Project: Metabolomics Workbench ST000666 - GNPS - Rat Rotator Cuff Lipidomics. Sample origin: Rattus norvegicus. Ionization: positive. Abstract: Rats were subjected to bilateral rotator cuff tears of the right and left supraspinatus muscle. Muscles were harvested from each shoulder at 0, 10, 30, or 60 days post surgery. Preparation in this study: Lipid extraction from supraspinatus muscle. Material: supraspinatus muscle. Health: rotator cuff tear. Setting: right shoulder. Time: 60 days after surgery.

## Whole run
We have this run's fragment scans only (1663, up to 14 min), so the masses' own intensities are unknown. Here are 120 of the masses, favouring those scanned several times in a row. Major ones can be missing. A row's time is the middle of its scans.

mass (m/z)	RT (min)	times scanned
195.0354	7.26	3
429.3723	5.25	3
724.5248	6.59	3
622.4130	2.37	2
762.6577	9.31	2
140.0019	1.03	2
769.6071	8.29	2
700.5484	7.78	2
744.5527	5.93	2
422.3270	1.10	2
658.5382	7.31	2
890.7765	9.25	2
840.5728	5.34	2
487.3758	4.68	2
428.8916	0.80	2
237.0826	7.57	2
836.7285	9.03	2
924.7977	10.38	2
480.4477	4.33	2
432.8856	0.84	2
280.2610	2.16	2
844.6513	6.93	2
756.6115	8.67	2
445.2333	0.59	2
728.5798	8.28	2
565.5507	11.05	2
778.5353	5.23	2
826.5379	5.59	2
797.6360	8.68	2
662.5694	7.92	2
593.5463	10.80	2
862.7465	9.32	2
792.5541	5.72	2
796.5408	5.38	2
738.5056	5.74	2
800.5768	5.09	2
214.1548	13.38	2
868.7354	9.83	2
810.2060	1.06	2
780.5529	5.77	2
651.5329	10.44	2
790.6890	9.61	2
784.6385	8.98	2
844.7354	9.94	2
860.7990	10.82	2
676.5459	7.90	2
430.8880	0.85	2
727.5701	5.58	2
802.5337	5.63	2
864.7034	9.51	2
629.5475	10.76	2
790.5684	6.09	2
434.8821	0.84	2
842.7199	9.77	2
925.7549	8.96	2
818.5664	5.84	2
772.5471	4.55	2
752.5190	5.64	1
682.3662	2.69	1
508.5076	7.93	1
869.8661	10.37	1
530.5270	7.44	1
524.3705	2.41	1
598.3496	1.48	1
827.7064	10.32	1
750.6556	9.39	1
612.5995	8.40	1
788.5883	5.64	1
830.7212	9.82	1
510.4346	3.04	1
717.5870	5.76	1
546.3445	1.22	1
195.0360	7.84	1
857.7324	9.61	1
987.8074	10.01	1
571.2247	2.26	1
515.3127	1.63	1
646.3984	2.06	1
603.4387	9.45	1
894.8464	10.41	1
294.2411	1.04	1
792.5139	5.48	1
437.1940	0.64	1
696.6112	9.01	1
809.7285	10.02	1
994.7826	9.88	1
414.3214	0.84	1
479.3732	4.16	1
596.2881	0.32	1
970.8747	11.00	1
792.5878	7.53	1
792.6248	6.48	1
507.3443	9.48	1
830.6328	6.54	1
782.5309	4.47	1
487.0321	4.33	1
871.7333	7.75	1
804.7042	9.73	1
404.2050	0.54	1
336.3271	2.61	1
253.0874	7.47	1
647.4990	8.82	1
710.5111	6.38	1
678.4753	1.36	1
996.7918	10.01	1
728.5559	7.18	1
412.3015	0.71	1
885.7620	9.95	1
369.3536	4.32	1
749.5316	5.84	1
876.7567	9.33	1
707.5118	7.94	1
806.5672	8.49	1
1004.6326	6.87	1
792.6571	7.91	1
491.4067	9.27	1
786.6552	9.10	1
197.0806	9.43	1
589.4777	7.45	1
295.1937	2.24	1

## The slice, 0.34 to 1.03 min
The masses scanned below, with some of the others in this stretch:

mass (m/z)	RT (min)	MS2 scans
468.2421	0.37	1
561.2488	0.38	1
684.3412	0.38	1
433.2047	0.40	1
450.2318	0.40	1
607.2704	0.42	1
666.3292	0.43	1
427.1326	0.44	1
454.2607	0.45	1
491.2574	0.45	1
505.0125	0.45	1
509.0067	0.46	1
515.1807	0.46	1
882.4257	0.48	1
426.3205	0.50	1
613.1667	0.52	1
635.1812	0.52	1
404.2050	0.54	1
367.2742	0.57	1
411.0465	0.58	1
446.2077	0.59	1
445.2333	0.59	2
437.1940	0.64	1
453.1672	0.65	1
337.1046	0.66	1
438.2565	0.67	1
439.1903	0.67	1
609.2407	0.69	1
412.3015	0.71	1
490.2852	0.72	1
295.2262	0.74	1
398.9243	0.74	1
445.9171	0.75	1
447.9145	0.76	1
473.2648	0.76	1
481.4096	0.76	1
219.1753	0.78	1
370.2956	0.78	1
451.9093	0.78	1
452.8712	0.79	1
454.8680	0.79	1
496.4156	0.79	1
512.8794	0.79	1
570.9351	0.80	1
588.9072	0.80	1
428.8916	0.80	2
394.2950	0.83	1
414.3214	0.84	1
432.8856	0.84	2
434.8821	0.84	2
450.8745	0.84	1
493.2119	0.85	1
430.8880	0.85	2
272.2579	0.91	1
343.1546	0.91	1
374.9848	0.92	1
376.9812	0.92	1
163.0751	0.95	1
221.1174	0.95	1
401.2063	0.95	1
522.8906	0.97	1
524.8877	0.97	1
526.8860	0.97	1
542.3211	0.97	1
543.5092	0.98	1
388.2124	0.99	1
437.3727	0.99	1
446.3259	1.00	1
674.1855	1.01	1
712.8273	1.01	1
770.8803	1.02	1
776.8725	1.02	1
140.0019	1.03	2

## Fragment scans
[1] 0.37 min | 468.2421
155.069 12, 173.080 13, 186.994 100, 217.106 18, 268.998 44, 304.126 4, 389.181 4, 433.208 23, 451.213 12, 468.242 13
Neutral losses: H2O + NH3 to 433.208. Best ion formula, uncertain: C20H38NO11+. This ion alone may not settle the call.

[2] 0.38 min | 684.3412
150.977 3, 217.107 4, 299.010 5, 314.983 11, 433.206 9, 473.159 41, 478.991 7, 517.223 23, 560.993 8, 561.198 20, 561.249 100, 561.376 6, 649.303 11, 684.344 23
Best ion formula, uncertain: C30H54NO16+. This ion alone may not settle the call. Much of the strong signal is not assigned to this ion.

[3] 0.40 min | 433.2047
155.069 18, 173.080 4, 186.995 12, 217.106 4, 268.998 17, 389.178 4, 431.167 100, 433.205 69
Composition C20H33O10+; not identified further. This ion alone may not settle the call. Much of the strong signal is not assigned to this ion.

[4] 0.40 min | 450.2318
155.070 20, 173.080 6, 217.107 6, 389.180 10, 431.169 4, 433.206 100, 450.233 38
Neutral losses: NH3 to 433.206. [M+NH4]+ of C20H32O10, probably 1,4,7,14,17,20-hexaoxacyclohexacosane-8,13,21,26-tetrone, O=C1CCCCC(=O)OCCOCCOC(=O)CCCCC(=O)OCCOCCO1. (p = 0.74). Likely class: Carboxylic acids and derivatives.
Chance of each structure for C20H32O10 [M+NH4]+:
0.74 1,4,7,14,17,20-hexaoxacyclohexacosane-8,13,21,26-tetrone, O=C1CCCCC(=O)OCCOCCOC(=O)CCCCC(=O)OCCOCCO1
0.26 other

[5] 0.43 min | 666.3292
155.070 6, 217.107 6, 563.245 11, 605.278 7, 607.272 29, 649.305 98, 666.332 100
Neutral losses: NH3 to 649.305. Likely formula C30H48O15 ([M+NH4]+, ion C30H52NO15+). (p = 0.72).
Chance of each structure for C30H48O15 [M+NH4]+:
0.20 O=C1CCCCC(=O)OCCOCCOC(=O)CCCCC(=O)OCCOCCOC(=O)CCCCC(=O)OCCOCCO1 (in silico)
0.80 other

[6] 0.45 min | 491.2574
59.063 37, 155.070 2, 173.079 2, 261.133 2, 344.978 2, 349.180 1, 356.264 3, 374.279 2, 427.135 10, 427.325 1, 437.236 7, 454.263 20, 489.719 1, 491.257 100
Composition C22H39N2O10+; not identified further. This ion alone may not settle the call.

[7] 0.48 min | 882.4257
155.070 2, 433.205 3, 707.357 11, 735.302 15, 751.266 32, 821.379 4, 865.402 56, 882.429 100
Neutral losses: NH3 to 865.402. Tentatively 1,4,7,14,17,20-hexaoxacyclohexacosane-8,13,21,26-tetrone, O=C1CCCCC(=O)OCCOCCOC(=O)CCCCC(=O)OCCOCCO1 (C20H32O10, [2M+NH4]+). This ion alone may not settle the call. (p = 0.52)

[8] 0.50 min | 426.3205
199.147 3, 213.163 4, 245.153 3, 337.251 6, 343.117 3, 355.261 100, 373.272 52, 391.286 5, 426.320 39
Putatively cholic acid (C24H40O5, [M+NH4]+): CC12CCC(O)CC1CC(O)C1C2CC(O)C2(C)C(C(C)CCC(=O)O)CCC12 A positional isomer or stereoisomer could give the same spectrum.

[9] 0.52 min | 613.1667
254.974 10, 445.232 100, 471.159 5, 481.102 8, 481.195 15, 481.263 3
Candidate ion formulas, none certain: C26H33N2O13S+ 0.10. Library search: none.

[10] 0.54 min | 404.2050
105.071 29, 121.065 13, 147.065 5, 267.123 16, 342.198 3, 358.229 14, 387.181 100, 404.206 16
Likely formula C22H26O6 ([M+NH4]+, ion C22H30NO6+). (p = 0.98).
Chance of each structure for C22H26O6 [M+NH4]+:
0.47 Cc1ccc(C2OC3COC(c4ccc(C)cc4)OC3C(C(O)CO)O2)cc1
0.06 Cc1cccc(C2OC3COC(c4cccc(C)c4)OC3C(C(O)CO)O2)c1
0.05 Cc1ccccc1C1OC2COC(c3ccccc3C)OC2C(C(O)CO)O1
0.04 Cc1ccc(C2OCC(C3OC(c4ccc(C)cc4)OC3C(O)CO)O2)cc1
0.38 other

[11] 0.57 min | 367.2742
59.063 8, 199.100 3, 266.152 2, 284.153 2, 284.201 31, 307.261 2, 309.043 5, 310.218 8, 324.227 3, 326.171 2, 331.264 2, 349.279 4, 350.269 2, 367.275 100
Candidate ion formulas, none certain: C24H35N2O+ 0.11. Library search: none.

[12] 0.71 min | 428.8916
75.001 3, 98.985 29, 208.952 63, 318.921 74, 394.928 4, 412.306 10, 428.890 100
Composition C9H16Cl6O4P+; not identified further. (p = 1.00)

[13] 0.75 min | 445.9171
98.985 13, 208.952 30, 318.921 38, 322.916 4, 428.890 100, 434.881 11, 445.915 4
[M+NH4]+ of C9H15Cl6O4P, probably Tris(1,3-dichloro-2-propyl) phosphate, O=P(OC(CCl)CCl)(OC(CCl)CCl)OC(CCl)CCl. (p = 0.73).
Chance of each structure for C9H15Cl6O4P [M+NH4]+:
0.73 Tris(1,3-dichloro-2-propyl) phosphate, O=P(OC(CCl)CCl)(OC(CCl)CCl)OC(CCl)CCl
0.07 tris(2,3-dichloropropyl) phosphate, O=P(OCC(Cl)CCl)(OCC(Cl)CCl)OCC(Cl)CCl
0.20 other

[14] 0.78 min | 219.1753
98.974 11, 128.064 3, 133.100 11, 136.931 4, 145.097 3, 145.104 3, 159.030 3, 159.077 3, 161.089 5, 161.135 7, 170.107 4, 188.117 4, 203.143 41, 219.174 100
Fragments with one fitting formula: 133.100 C10H13+. Formula: undetermined. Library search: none.

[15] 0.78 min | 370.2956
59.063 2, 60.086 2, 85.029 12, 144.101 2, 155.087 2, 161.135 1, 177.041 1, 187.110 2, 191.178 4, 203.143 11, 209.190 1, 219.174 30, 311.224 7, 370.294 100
Fragments are those of a acylcarnitine. Mass fits CAR 14:1, C21H39NO4, as [M+H]+.

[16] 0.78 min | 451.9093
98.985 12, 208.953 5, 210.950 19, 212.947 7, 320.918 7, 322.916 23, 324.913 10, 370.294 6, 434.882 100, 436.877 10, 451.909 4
Reads as inorganic or metal-containing ion. (p = 0.80)

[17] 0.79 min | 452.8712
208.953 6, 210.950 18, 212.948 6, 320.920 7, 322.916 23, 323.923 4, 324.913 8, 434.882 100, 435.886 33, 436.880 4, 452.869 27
Reads as inorganic or metal-containing ion. (p = 0.65)

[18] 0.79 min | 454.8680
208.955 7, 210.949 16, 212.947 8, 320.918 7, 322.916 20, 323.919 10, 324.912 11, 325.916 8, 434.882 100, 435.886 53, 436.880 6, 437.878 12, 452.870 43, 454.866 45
Reads as inorganic or metal-containing ion. (p = 0.65)

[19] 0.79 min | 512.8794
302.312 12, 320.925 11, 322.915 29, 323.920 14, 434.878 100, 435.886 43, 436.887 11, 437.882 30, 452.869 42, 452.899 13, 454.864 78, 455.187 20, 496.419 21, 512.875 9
Reads as inorganic or metal-containing ion. (p = 0.65)

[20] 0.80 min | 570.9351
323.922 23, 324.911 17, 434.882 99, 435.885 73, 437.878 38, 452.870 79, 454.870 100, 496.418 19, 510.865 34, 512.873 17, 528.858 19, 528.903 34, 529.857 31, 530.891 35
Reads as inorganic or metal-containing ion. (p = 0.65)

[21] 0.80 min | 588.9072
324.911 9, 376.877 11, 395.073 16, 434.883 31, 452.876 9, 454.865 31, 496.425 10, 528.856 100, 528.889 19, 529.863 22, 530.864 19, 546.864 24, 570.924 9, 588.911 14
Reads as inorganic or metal-containing ion. (p = 0.65)

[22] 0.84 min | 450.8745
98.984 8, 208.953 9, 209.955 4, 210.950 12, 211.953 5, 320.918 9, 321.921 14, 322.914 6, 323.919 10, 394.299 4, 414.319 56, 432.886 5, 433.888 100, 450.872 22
Reads as inorganic or metal-containing ion. (p = 0.80)

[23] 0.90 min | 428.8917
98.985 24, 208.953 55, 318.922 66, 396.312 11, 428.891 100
Comes out with scan 13, and the two masses fit one molecule, C9H15Cl6O4P, as [M+NH4]+ there and [M+H]+ here. The ion is then C9H16Cl6O4P+.
Chance of each structure for C9H15Cl6O4P [M+H]+:
0.11 Tris(1,3-dichloro-2-propyl) phosphate, O=P(OC(CCl)CCl)(OC(CCl)CCl)OC(CCl)CCl
0.89 other

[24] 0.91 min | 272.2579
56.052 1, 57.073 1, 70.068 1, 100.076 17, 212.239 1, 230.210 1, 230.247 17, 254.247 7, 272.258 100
Composition C16H34NO2+; not identified further. (p = 0.98)

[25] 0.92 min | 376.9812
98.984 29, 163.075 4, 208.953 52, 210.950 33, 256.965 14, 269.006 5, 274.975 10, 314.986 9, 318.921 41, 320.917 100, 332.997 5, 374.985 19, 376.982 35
Reads as inorganic or metal-containing ion. (p = 0.80)

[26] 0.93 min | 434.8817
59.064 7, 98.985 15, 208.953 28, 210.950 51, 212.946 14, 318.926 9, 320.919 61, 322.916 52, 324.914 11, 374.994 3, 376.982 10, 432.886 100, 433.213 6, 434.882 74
Reads as inorganic or metal-containing ion. (p = 0.80)

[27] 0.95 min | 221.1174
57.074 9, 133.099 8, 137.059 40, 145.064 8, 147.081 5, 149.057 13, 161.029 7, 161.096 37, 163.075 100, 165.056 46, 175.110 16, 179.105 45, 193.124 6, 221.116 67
Neutral losses: C4H8 to 165.056, C2H4O2 to 161.096. Likely formula C13H16O3 ([M+H]+, ion C13H17O3+). This scan alone may not settle the call. (p = 0.87)

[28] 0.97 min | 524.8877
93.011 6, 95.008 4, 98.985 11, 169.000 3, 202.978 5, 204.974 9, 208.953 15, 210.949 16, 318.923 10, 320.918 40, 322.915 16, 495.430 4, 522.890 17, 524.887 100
Reads as inorganic or metal-containing ion. (p = 0.80)

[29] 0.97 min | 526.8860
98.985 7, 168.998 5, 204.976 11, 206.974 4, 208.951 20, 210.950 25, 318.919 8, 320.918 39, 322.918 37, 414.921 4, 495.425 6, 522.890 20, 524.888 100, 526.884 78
Reads as inorganic or metal-containing ion. (p = 0.65)

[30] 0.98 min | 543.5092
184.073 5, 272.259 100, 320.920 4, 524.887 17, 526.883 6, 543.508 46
Best ion formula, uncertain: C32H67N2O4+. (p = 0.67)

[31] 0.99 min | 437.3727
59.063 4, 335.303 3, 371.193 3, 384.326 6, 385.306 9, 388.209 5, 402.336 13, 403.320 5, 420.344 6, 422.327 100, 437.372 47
Neutral losses: H2O + NH3 to 402.336. Best ion formula, uncertain: C26H49N2O3+. This scan alone may not settle the call. Much of the strong signal is not assigned to this ion.

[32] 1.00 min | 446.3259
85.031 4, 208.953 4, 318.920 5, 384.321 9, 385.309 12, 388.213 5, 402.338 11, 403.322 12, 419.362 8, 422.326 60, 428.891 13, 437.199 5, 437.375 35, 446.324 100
Neutral losses: HNCO to 403.322, CO2 to 402.338. Best ion formula, uncertain: C27H44NO4+.

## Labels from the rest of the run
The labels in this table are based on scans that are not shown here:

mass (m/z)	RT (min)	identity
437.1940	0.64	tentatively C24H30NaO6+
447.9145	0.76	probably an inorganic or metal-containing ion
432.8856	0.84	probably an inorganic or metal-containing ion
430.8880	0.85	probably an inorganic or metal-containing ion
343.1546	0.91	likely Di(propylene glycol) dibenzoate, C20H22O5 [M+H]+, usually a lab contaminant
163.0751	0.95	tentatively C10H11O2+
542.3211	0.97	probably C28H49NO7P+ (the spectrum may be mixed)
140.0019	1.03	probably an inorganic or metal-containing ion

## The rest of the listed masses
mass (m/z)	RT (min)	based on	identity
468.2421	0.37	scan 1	tentatively C20H38NO11+
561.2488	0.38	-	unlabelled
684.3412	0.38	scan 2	tentatively C30H54NO16+ (the spectrum may be mixed)
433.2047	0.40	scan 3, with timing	probably [M+H]+ of the molecule that gives 450.2318 (C20H32O10), usually a lab contaminant
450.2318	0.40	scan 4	likely 1,4,7,14,17,20-hexaoxacyclohexacosane-8,13,21,26-tetrone, C20H32O10 [M+NH4]+, usually a lab contaminant
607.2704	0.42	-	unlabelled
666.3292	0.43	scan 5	probably C30H48O15 [M+NH4]+
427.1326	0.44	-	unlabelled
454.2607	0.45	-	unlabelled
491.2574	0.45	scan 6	probably C22H39N2O10+
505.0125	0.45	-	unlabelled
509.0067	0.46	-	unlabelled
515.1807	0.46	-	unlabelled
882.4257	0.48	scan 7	tentatively 1,4,7,14,17,20-hexaoxacyclohexacosane-8,13,21,26-tetrone, C20H32O10 [2M+NH4]+, usually a lab contaminant
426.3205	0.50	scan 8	putatively cholic acid, C24H40O5 [M+NH4]+
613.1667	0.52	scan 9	unlabelled
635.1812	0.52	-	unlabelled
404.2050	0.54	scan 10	probably C22H26O6 [M+NH4]+
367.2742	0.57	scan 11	unlabelled
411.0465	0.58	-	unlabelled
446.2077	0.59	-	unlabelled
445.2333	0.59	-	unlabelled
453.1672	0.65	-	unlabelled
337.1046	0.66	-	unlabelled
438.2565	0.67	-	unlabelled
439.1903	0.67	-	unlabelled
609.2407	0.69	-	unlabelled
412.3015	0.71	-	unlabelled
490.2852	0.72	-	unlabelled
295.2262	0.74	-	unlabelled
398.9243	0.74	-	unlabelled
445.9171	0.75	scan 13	likely Tris(1,3-dichloro-2-propyl) phosphate, C9H15Cl6O4P [M+NH4]+, usually a lab contaminant
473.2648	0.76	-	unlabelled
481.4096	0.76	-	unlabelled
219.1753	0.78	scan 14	unlabelled
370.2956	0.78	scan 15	CAR 14:1, C21H39NO4 [M+H]+
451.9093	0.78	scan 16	probably an inorganic or metal-containing ion
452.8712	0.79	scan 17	probably an inorganic or metal-containing ion
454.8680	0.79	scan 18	probably an inorganic or metal-containing ion
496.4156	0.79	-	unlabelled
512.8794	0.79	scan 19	probably an inorganic or metal-containing ion
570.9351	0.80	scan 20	probably an inorganic or metal-containing ion
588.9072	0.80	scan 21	probably an inorganic or metal-containing ion
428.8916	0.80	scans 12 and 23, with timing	probably [M+H]+ of the molecule that gives 445.9171 (likely Tris(1,3-dichloro-2-propyl) phosphate), usually a lab contaminant
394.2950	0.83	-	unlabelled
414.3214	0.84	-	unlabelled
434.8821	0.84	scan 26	probably an inorganic or metal-containing ion
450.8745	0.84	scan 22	probably an inorganic or metal-containing ion
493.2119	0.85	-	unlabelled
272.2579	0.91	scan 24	C16H34NO2+
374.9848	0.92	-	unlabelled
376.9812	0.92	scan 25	probably an inorganic or metal-containing ion
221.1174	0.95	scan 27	probably C13H16O3 [M+H]+
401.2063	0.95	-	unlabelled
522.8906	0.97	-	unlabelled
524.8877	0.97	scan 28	probably an inorganic or metal-containing ion
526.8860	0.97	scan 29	probably an inorganic or metal-containing ion
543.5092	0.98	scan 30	tentatively C32H67N2O4+
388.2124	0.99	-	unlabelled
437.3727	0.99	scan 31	tentatively C26H49N2O3+ (the spectrum may be mixed)
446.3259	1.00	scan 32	tentatively C27H44NO4+
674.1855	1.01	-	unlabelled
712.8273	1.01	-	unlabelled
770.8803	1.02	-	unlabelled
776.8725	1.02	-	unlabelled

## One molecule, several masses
- At 0.40 min, 2 masses probably come from one molecule, likely 1,4,7,14,17,20-hexaoxacyclohexacosane-8,13,21,26-tetrone (C20H32O10), usually a lab contaminant: 450.2318 [M+NH4]+ and 433.2047 [M+H]+.
- At 0.75 min, 2 masses probably come from one molecule, likely Tris(1,3-dichloro-2-propyl) phosphate (C9H15Cl6O4P), usually a lab contaminant: 445.9171 [M+NH4]+ and 428.8916 [M+H]+.